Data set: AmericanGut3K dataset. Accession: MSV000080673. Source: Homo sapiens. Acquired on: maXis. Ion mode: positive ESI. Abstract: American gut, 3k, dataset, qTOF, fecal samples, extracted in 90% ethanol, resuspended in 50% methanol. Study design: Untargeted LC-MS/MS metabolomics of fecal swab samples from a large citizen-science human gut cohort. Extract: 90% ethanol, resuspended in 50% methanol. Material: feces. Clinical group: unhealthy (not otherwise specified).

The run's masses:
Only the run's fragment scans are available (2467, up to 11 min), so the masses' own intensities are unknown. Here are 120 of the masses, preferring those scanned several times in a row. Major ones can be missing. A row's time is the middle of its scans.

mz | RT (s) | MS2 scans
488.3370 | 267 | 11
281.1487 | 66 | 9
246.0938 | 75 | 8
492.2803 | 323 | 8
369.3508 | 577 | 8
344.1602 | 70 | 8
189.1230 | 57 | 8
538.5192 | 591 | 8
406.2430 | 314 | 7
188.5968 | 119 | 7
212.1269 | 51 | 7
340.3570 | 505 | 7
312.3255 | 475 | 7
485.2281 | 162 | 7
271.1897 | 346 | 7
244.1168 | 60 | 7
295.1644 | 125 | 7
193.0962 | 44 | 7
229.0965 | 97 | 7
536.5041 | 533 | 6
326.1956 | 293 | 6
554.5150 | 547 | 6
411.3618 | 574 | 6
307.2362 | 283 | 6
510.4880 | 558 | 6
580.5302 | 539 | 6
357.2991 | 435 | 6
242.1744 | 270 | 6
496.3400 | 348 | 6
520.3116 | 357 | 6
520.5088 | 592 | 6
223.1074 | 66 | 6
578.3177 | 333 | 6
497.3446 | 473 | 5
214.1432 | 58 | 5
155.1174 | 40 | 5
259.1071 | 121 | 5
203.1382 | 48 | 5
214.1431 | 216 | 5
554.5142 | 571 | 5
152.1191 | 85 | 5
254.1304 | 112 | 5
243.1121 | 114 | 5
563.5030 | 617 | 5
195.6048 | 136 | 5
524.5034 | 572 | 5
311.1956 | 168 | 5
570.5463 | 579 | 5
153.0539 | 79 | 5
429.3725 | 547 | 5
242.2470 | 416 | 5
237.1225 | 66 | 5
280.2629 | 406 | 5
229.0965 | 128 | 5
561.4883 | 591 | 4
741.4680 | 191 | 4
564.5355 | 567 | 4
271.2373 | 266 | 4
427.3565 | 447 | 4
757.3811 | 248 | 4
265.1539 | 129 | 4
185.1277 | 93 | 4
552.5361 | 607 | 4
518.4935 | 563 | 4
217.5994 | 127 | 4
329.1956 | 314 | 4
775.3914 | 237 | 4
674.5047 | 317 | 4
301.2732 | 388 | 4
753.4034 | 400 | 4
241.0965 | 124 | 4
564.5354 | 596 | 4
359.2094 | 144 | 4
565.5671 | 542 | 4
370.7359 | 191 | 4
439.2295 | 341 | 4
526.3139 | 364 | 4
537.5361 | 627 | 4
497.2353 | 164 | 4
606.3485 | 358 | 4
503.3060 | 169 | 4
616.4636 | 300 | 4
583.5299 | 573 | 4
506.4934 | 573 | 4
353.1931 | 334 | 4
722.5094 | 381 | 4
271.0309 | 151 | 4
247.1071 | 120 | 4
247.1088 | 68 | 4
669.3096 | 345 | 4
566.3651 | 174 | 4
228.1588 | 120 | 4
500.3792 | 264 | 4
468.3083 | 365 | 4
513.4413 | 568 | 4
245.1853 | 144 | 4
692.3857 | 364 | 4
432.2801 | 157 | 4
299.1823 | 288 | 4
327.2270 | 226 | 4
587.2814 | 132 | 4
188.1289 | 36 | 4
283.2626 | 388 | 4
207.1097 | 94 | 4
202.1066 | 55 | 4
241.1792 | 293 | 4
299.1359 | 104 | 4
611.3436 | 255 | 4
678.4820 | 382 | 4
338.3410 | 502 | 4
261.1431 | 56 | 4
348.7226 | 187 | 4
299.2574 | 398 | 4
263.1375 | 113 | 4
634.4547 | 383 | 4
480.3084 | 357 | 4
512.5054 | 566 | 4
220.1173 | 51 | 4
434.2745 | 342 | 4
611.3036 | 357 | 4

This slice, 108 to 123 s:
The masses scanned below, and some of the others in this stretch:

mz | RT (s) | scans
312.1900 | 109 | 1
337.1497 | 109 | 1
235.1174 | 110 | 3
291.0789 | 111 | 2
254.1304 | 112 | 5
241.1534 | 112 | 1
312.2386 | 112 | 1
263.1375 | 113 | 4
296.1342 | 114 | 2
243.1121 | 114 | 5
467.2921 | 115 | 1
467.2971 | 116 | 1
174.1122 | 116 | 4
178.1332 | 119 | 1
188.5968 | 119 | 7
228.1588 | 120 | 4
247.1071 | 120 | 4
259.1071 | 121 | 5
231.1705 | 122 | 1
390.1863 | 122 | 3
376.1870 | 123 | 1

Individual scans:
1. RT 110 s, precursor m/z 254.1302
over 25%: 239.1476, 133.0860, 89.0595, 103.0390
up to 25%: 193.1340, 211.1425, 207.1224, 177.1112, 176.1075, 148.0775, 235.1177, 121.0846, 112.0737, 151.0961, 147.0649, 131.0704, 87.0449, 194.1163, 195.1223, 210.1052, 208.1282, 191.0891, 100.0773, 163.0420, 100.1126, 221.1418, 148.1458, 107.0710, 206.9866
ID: No annotation.

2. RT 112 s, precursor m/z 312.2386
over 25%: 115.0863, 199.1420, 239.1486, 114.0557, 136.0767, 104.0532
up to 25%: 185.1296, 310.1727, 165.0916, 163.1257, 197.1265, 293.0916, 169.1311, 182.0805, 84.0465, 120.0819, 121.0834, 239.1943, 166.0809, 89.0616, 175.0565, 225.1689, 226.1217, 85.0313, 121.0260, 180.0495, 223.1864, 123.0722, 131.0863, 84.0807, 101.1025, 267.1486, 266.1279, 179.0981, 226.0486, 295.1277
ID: Fragments with one fitting formula: 115.0863 C5H11N2O+, 84.0807 C5H10N+.

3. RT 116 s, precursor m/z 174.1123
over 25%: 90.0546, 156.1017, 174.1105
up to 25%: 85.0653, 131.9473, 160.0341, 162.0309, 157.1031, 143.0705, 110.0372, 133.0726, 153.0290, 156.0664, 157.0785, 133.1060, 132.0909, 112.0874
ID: Ion C8H16NO3+, likely [M+H]+ of C8H15NO3; structure open. Estimated probability 0.97.
Fragment ions:
- 85.0653 C5H9O+ (loss of C3H7NO2)
- 90.0546 C3H8NO2+ (loss of C5H8O)
- 156.1017 C8H14NO2+ (loss of H2O)
- 174.1105 C8H16NO3+ (precursor)

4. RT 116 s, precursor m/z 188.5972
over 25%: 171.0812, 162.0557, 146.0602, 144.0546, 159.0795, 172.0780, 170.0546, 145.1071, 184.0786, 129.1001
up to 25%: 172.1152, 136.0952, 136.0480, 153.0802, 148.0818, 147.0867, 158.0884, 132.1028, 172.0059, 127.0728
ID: No confident match or formula.

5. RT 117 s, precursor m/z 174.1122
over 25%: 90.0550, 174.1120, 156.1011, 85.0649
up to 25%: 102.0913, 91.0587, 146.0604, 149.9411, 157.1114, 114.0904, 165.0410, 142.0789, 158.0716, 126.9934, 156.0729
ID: Ion C8H16NO3+, likely [M+H]+ of C8H15NO3; structure open. Estimated probability 0.97.
Fragment ions:
- 85.0649 C5H9O+ (loss of C3H7NO2)
- 90.0550 C3H8NO2+ (loss of C5H8O)
- 102.0913 C5H12NO+ (loss of C3H4O2)
- 156.1011 C8H14NO2+ (loss of H2O)
- 174.1120 C8H16NO3+ (precursor)

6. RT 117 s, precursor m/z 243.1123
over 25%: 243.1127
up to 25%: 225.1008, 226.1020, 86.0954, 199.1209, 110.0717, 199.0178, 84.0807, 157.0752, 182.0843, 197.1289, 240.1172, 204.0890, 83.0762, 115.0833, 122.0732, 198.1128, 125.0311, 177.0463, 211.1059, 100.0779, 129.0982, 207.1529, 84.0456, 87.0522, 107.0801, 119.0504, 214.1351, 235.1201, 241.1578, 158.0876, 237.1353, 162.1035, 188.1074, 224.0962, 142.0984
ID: Ion C14H15N2O2+, likely [M+H]+ of C14H14N2O2; structure open. Estimated probability 0.83.
Fragment ions:
- 84.0807 C5H10N+
- 122.0732 C8H10O+•
- 157.0752 C10H9N2+ (loss of C4H6O2)
- 182.0843 C12H10N2+•
- 188.1074 C12H14NO+ (loss of C2HNO)
- 204.0890 C11H12N2O2+•
- 225.1008 C14H13N2O+ (loss of H2O)
- 243.1127 C14H15N2O2+ (precursor)

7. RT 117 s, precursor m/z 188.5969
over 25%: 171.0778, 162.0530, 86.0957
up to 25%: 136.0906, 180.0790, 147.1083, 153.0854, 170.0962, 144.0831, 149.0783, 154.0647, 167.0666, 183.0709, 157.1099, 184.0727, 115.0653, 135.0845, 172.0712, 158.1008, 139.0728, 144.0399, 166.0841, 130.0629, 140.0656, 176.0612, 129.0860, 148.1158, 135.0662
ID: No annotation.

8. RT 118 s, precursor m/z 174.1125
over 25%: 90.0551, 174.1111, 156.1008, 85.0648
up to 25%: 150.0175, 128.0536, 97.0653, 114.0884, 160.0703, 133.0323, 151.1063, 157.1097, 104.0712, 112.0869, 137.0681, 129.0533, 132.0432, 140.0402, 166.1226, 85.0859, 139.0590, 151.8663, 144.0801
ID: Ion C8H16NO3+, likely [M+H]+ of C8H15NO3; structure open. A better scan would help confirm this. Estimated probability 0.84.
Fragment ions:
- 85.0648 C5H9O+ (loss of C3H7NO2)
- 90.0551 C3H8NO2+ (loss of C5H8O)
- 97.0653 C6H9O+ (loss of C2H7NO2)
- 156.1008 C8H14NO2+ (loss of H2O)
- 174.1111 C8H16NO3+ (precursor)

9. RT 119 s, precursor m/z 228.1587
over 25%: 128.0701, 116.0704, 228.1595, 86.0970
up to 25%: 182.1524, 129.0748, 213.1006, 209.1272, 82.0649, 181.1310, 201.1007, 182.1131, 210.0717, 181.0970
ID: Ion C12H22NO3+, likely [M+H]+ of C12H21NO3; structure open. Estimated probability 0.87.
Fragment ions:
- 86.0970 C5H12N+
- 116.0704 C5H10NO2+
- 128.0701 C6H10NO2+
- 228.1595 C12H22NO3+ (precursor)

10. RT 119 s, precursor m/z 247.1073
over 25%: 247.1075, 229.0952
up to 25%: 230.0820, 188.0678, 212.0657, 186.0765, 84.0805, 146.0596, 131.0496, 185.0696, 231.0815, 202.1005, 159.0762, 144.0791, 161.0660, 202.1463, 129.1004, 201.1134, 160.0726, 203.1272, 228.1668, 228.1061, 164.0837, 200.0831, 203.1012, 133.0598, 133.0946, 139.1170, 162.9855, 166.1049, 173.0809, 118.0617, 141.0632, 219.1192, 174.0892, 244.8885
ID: Ion formula probably C13H15N2O3+.

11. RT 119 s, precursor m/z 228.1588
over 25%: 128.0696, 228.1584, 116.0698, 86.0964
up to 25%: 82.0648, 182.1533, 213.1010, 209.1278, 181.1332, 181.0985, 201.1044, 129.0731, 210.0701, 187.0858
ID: Ion C12H22NO3+, likely [M+H]+ of C12H21NO3; structure open. Estimated probability 0.87.
Fragment ions:
- 82.0648 C5H8N+
- 86.0964 C5H12N+
- 116.0698 C5H10NO2+
- 128.0696 C6H10NO2+
- 182.1533 C11H20NO+ (loss of CH2O2)
- 228.1584 C12H22NO3+ (precursor)

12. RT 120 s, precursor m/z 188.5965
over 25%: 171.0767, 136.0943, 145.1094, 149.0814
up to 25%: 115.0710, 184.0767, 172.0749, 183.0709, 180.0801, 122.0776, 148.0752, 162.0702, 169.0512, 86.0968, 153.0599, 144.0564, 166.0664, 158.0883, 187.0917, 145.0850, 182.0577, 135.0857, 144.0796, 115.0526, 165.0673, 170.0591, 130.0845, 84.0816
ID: No annotation.

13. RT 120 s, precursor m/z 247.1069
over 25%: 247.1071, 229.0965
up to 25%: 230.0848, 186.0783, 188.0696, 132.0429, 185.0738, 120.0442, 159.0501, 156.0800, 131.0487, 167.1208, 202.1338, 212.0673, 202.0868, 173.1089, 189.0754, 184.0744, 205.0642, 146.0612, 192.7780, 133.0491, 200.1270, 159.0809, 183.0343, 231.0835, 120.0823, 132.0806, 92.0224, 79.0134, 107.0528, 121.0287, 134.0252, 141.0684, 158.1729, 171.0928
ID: Ion C13H15N2O3+, likely [M+H]+ of C13H14N2O3; structure open. Estimated probability 0.77.
Fragment ions:
- 120.0442 C7H6NO+
- 131.0487 C9H7O+
- 156.0800 C11H10N+ (loss of C2H5NO3)
- 186.0783 C11H10N2O+•
- 188.0696 C11H10NO2+ (loss of C2H5NO)
- 229.0965 C13H13N2O2+ (loss of H2O)
- 247.1071 C13H15N2O3+ (precursor)

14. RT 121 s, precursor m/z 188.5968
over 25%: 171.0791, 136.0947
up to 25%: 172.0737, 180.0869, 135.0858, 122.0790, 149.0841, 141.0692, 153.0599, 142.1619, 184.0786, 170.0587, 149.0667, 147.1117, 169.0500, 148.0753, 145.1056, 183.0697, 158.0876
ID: Unassigned.

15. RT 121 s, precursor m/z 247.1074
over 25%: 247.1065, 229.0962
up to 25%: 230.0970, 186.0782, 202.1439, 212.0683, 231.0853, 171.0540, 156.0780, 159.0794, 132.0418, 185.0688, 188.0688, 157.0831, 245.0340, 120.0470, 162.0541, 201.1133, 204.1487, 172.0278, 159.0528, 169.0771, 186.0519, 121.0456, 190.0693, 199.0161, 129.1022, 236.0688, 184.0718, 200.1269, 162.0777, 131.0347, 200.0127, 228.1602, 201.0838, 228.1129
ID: Ion C13H15N2O3+, likely [M+H]+ of C13H14N2O3; structure open. Estimated probability 0.83.
Fragment ions:
- 159.0794 C11H11O+ (loss of C2H4N2O2)
- 171.0540 C10H7N2O+ (loss of C3H8O2)
- 186.0782 C11H10N2O+•
- 229.0962 C13H13N2O2+ (loss of H2O)
- 247.1065 C13H15N2O3+ (precursor)

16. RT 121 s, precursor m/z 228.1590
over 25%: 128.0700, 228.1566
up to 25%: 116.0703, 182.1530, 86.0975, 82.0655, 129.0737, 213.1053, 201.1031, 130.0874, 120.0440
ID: Candidate ion formulas, none certain: C12H22NO3+ 0.93. If right, neutral C12H21NO3, [M+H]+. Under C12H22NO3+: fragment formulas: 182.1530 C11H20NO+, 128.0700 C6H10NO2+, 116.0703 C5H10NO2+, 82.0655 C5H8N+.

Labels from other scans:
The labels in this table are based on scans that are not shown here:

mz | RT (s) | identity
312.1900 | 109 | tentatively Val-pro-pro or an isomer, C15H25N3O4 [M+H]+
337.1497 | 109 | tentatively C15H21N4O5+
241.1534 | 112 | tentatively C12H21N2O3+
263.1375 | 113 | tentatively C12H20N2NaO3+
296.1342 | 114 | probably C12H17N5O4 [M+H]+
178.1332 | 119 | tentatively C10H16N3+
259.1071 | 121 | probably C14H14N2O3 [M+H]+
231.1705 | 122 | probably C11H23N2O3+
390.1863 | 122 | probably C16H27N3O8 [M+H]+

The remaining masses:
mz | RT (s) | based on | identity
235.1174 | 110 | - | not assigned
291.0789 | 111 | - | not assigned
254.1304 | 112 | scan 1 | not assigned
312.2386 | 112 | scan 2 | not assigned
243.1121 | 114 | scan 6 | probably C14H14N2O2 [M+H]+
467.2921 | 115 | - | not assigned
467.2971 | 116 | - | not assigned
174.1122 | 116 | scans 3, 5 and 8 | probably C8H15NO3 [M+H]+
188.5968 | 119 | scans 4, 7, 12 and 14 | not assigned
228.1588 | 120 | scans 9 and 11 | probably C12H21NO3 [M+H]+
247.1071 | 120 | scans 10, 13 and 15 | probably C13H14N2O3 [M+H]+
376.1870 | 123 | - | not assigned